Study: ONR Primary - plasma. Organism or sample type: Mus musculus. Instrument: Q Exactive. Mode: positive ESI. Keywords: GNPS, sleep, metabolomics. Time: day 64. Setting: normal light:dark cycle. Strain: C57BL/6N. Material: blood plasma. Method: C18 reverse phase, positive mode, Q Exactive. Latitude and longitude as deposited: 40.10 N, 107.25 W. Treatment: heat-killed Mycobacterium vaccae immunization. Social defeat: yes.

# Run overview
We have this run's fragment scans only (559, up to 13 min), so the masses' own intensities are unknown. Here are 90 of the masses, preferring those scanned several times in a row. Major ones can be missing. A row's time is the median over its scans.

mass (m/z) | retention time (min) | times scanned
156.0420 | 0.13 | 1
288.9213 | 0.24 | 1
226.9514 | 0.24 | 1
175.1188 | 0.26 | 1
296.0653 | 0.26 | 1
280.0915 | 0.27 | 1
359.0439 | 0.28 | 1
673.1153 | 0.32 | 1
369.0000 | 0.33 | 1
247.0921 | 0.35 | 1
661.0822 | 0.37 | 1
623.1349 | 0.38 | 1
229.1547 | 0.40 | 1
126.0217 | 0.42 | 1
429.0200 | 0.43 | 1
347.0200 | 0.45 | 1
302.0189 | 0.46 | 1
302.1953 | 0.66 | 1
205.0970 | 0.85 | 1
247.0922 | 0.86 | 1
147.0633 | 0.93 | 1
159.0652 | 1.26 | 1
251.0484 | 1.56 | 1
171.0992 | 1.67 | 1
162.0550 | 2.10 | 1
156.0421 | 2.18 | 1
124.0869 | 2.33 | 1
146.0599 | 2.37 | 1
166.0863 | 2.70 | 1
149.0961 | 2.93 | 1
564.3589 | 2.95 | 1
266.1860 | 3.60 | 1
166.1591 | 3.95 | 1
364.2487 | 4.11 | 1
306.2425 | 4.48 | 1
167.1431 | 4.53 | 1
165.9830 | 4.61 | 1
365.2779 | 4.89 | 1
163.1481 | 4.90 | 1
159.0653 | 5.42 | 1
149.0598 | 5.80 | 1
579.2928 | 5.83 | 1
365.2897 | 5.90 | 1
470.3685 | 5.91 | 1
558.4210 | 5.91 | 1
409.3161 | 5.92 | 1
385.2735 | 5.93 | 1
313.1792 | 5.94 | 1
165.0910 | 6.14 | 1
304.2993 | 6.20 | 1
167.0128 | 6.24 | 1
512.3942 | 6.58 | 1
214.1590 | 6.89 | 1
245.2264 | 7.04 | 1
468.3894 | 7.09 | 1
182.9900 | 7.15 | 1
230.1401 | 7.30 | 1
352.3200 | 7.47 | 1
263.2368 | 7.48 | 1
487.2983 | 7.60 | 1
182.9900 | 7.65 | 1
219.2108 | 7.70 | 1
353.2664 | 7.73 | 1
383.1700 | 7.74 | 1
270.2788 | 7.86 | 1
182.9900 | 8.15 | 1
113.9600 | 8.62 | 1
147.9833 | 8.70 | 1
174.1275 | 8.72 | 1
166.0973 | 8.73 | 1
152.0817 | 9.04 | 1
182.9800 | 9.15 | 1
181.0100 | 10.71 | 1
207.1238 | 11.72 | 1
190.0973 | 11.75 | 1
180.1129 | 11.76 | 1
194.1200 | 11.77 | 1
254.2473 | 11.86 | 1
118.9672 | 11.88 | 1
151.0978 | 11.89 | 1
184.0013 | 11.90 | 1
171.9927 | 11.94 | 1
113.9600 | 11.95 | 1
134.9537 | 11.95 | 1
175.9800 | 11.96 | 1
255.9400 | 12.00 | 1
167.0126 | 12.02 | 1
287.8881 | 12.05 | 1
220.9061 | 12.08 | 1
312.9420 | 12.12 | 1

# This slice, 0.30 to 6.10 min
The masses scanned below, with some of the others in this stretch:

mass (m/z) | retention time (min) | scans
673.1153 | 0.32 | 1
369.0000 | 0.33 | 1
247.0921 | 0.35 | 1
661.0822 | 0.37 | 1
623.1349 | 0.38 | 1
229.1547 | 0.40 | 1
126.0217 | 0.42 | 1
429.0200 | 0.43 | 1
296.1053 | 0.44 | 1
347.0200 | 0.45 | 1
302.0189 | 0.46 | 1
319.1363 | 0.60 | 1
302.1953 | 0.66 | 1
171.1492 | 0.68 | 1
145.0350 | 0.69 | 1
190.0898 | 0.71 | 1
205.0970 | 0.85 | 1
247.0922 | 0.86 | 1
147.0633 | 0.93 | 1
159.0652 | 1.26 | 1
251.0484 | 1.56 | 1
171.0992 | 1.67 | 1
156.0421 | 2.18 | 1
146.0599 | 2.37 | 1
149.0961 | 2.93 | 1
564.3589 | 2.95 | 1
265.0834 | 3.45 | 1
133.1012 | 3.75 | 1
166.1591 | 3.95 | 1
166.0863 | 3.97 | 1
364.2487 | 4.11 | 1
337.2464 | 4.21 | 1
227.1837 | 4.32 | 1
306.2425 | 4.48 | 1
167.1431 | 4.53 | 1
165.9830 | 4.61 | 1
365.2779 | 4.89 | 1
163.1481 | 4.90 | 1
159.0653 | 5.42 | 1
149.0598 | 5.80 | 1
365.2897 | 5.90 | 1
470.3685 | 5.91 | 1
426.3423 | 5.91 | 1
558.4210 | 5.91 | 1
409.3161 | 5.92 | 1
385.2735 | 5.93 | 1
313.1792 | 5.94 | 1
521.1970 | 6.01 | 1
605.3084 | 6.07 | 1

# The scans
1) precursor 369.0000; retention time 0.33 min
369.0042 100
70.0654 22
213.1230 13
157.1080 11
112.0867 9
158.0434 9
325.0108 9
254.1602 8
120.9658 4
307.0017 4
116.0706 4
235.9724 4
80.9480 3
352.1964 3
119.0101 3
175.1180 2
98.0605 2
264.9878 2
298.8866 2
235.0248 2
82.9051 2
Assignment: Precursor loses CO2 to 325.0108. Fragments with one fitting formula: 157.1080 C6H13N4O+, 116.0706 C5H10NO2+, 112.0867 C5H10N3+, 98.0605 C5H8NO+, 70.0654 C4H8N+. Possible markers: 70.0654 (proline immonium). Formula: undetermined. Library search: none.

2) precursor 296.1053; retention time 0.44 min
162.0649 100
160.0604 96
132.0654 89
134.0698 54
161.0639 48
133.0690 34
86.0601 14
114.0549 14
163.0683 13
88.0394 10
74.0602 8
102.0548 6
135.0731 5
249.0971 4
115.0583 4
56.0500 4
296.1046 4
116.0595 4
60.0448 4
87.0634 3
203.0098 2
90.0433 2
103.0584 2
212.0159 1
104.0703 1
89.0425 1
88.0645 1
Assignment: Fragments with one fitting formula: 132.0654 C5H10NO3+, 114.0549 C5H8NO2+, 102.0548 C4H8NO2+, 88.0394 C3H6NO2+, 86.0601 C4H8NO+, 74.0602 C3H8NO+. Formula: undetermined. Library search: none.

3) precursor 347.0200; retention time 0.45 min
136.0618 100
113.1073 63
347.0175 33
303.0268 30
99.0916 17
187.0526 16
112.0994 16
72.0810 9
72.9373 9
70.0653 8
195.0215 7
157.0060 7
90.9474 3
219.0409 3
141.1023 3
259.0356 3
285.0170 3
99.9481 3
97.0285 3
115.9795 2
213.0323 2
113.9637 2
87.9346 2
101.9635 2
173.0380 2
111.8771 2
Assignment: Fragments with one fitting formula: 136.0618 C5H6N5+, 113.1073 C6H13N2+, 99.0916 C5H11N2+, 72.0810 C4H10N+, 70.0653 C4H8N+. Possible markers: 136.0618 (protonated adenine). Formula: undetermined. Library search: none.

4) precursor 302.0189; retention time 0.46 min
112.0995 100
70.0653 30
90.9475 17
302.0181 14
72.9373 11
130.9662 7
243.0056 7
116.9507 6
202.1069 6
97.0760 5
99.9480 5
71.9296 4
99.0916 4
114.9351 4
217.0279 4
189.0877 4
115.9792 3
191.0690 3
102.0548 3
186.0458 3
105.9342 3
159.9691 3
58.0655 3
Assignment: Fragments with one fitting formula: 97.0760 C5H9N2+, 70.0653 C4H8N+. Possible markers: 70.0653 (proline immonium). Formula: undetermined. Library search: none.

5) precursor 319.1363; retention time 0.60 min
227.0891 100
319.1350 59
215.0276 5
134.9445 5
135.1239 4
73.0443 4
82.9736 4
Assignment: Tentative composition C12H24NaO8+. Confidence 0.50.
Peak formulas, by exact mass: 319.1350: C12H24NaO8+ (precursor); 227.0891: C9H16NaO5+

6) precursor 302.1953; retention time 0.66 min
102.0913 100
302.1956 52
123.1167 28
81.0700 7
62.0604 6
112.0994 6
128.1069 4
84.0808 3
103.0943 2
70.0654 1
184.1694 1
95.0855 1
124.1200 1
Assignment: Tentatively CC1(C)CC(OC(=O)CCC(=O)O)CC(C)(C)N1CCO (C15H27NO5, [M+H]+). Confidence 0.66.
Possible structures for C15H27NO5 [M+H]+ (probability): CC1(C)CC(OC(=O)CCC(=O)O)CC(C)(C)N1CCO, p=0.66; CC1(C)CC(O)CC(C)(C)N1CCOC(=O)CCC(=O)O, p=0.05; CCON1C(C)(C)CC(OC(=O)CCC(=O)O)CC1(C)C, p=0.04; CC(O)N1C(C)(C)CC(OC(=O)CCC(=O)O)CC1(C)C, p=0.03; none of these, p=0.22
Peak formulas, by exact mass: 302.1956: C15H28NO5+ (precursor); 123.1167: C9H15+; 102.0913: C5H12NO+; 81.0700: C6H9+; 62.0604: C2H8NO+

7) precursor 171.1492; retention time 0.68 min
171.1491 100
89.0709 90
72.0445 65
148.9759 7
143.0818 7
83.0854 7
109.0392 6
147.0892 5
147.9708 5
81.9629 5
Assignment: Ion C9H19N2O+, likely [M+H]+ of C9H18N2O; structure open. Confidence 0.89.
Possible structures for C9H18N2O [M+H]+ (probability): 3-Cyclohexyl-1,1-dimethylurea, CN(C)C(=O)NC1CCCCC1, p=0.28; none of these, p=0.72
Peak formulas, by exact mass: 171.1491: C9H19N2O+ (precursor); 89.0709: C3H9N2O+; 83.0854: C6H11+; 72.0445: C3H6NO+

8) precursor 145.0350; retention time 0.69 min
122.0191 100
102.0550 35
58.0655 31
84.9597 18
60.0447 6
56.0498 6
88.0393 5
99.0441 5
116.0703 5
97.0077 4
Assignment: Fragments with one fitting formula: 88.0393 C3H6NO2+. Formula: undetermined. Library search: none.

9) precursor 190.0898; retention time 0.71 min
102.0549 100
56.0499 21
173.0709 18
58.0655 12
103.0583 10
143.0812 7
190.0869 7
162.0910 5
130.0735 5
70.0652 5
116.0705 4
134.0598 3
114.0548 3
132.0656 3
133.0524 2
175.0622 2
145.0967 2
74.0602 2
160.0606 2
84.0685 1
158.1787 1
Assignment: Tentative composition C8H16NO2S+. This spectrum alone may not be enough to confirm it. Confidence 0.63.
Peak formulas, by exact mass: 116.0705: C5H10NO2+; 102.0549: C4H8NO2+; 70.0652: C4H8N+; 58.0655: C3H8N+; 56.0499: C3H6N+

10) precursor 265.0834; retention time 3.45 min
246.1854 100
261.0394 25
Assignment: Composition C15H14NaO3+; not identified further. Another ion of the same compound would help confirm this.

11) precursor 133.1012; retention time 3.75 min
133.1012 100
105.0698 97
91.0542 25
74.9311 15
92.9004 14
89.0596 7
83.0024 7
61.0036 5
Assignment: Composition C10H13+; not identified further. A better scan would help confirm this. Confidence 0.98.
Possible structures (probability): 4-tert-Butylphenol, CC(C)(C)c1ccc(O)cc1 as [M+H-H2O]+, p=0.16; Cuminyl alcohol, CC(C)c1ccc(CO)cc1 as [M+H-H2O]+, p=0.05; 2-Methyl-1-phenylpropan-2-ol, CC(C)(O)Cc1ccccc1 as [M+H-H2O]+, p=0.05; Dicyclopentadiene, C1=CC2C3C=CC(C3)C2C1 as [M+H]+, p=0.04; none of these, p=0.70
Peak formulas, by exact mass: 133.1012: C10H13+ (precursor); 105.0698: C8H9+; 91.0542: C7H7+

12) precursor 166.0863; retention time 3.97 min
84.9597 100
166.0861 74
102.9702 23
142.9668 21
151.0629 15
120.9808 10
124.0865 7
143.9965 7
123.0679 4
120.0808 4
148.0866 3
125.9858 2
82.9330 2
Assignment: Composition C9H12NO2+; not identified further. Much of the strong signal is not assigned to this ion.

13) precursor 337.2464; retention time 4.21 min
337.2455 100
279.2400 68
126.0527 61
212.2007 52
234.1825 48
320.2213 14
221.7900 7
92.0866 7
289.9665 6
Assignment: [M+Na]+ of C17H34N2O3, probably 2-[3-(decanoylamino)propyl-dimethylazaniumyl]acetate, CCCCCCCCCC(=O)NCCC[N+](C)(C)CC(=O)[O-]. Confidence 0.71.
Possible structures for C17H34N2O3 [M+Na]+ (probability): 2-[3-(decanoylamino)propyl-dimethylazaniumyl]acetate, CCCCCCCCCC(=O)NCCC[N+](C)(C)CC(=O)[O-], p=0.71; none of these, p=0.29
Peak formulas, by exact mass: 337.2455: C17H34N2NaO3+ (precursor); 279.2400: C15H32N2NaO+; 234.1825: C13H25NNaO+; 212.2007: C13H26NO+; 126.0527: C4H9NNaO2+

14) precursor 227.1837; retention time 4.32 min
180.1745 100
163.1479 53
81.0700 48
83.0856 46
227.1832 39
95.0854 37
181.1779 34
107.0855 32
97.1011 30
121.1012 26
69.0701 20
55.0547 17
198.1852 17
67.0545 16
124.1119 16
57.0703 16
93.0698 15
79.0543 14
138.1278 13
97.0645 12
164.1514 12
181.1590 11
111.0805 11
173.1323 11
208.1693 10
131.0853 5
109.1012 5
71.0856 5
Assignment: Composition C13H24NO2+; not identified further. What was isolated is the M+1 isotope of that ion. Confidence 0.96.

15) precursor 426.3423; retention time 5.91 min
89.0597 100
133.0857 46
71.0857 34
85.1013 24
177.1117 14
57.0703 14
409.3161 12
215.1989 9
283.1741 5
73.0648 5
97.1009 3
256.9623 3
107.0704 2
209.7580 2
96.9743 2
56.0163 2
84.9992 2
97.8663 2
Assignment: Tentatively CCCCCCCCCOCCOCCOCCOCCOCCOCCO or a related isomer (C21H44O7, [M+NH4]+). Confidence 0.51. Likely class: Organooxygen compounds.
Possible structures for C21H44O7 [M+NH4]+ (probability): CCCCCCCCCOCCOCCOCCOCCOCCOCCO, p=0.37; CC(C)CCCCCCOCCOCCOCCOCCOCCOCCO (in silico), p=0.04; none of these, p=0.59
Peak formulas, by exact mass: 409.3161: C21H45O7+; 283.1741: C12H27O7+; 177.1117: C8H17O4+; 133.0857: C6H13O3+; 89.0597: C4H9O2+; 85.1013: C6H13+; 73.0648: C4H9O+; 71.0857: C5H11+; 57.0703: C4H9+

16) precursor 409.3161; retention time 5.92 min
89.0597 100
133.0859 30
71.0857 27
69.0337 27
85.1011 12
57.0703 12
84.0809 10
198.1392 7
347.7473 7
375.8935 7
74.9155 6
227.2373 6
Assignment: Comes out with scan 15, and together they fit one molecule, C21H44O7, as [M+NH4]+ there and [M+H]+ here. From this scan alone: Fragments with one fitting formula: 133.0859 C6H13O3+, 89.0597 C4H9O2+, 85.1011 C6H13+, 84.0809 C5H10N+, 71.0857 C5H11+, 69.0337 C4H5O+, 57.0703 C4H9+. Possible markers: 133.0859 (polyethylene glycol unit), 89.0597 (polyethylene glycol unit). Formula: undetermined. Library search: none.

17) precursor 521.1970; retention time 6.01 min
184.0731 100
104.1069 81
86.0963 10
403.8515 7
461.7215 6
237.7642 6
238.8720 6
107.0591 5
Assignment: Candidate ion formulas, none certain: C21H33N2O13+ 0.52. If C21H33N2O13+: assigned product ions: 104.1069 C5H14NO+, 86.0963 C5H12N+. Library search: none.

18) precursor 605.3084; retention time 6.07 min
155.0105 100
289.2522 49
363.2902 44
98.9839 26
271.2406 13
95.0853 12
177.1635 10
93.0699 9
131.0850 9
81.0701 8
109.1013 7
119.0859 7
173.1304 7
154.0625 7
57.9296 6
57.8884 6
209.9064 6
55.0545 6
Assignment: Tentative composition C29H50O11P+. Confidence 0.71.
Peak formulas, by exact mass: 363.2902: C23H39O3+; 289.2522: C20H33O+; 177.1635: C13H21+; 155.0105: C3H8O5P+; 131.0850: C10H11+; 119.0859: C9H11+; 109.1013: C8H13+; 98.9839: H4O4P+; 95.0853: C7H11+; 93.0699: C7H9+; 81.0701: C6H9+; 55.0545: C4H7+

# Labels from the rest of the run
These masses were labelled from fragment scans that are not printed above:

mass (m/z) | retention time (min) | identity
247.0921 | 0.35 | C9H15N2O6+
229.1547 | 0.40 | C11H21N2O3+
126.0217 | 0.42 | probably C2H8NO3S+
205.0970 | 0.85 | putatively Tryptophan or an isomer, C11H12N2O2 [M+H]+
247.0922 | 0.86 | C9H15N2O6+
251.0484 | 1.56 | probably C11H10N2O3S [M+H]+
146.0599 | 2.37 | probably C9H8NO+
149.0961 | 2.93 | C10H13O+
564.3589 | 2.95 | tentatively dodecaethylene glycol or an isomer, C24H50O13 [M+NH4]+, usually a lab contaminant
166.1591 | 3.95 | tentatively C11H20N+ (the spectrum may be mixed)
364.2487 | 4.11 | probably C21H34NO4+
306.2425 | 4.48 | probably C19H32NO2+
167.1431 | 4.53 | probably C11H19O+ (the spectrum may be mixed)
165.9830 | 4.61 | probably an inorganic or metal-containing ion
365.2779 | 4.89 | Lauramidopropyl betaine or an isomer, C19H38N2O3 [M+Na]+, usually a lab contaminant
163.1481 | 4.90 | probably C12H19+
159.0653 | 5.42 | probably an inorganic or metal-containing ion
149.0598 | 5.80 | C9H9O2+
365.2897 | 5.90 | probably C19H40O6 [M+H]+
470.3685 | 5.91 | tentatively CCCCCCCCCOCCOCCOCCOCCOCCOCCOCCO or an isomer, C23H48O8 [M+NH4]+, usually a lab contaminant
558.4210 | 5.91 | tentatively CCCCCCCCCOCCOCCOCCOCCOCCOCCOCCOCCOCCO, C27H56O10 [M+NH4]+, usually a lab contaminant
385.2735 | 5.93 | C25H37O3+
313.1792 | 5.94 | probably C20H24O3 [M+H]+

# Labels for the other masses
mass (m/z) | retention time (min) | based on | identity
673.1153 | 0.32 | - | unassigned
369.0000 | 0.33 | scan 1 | unassigned
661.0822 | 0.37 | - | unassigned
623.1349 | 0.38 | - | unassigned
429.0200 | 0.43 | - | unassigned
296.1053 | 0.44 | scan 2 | unassigned
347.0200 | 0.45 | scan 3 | unassigned
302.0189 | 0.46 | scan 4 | unassigned
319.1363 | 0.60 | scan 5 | tentatively C12H24NaO8+
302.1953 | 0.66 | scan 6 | tentatively CC1(C)CC(OC(=O)CCC(=O)O)CC(C)(C)N1CCO, C15H27NO5 [M+H]+, usually a lab contaminant
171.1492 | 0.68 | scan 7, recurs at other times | probably C9H18N2O [M+H]+ (perhaps background, or a peak's tail)
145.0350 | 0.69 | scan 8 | unassigned
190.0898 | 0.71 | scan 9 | tentatively C8H16NO2S+
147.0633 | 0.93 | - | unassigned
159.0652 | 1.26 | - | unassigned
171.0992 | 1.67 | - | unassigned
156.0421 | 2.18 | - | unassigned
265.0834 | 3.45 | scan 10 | probably C15H14NaO3+
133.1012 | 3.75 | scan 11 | probably C10H13+
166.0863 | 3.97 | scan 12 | probably C9H12NO2+ (the spectrum may be mixed)
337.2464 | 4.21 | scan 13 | likely 2-[3-(decanoylamino)propyl-dimethylazaniumyl]acetate, C17H34N2O3 [M+Na]+, usually a lab contaminant
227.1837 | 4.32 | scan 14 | perhaps an isotope peak of C13H24NO2+
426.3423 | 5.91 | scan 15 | tentatively CCCCCCCCCOCCOCCOCCOCCOCCOCCO or an isomer, C21H44O7 [M+NH4]+, usually a lab contaminant
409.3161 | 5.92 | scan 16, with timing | probably [M+H]+ of the molecule that gives 426.3423 (tentatively CCCCCCCCCOCCOCCOCCOCCOCCOCCO or an isomer), usually a lab contaminant
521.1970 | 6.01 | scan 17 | unassigned
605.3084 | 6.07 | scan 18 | tentatively C29H50O11P+

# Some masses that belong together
- At 5.91 min, 2 masses probably come from one molecule, tentatively CCCCCCCCCOCCOCCOCCOCCOCCOCCO or an isomer (C21H44O7), usually a lab contaminant: 426.3423 [M+NH4]+ and 409.3161 [M+H]+.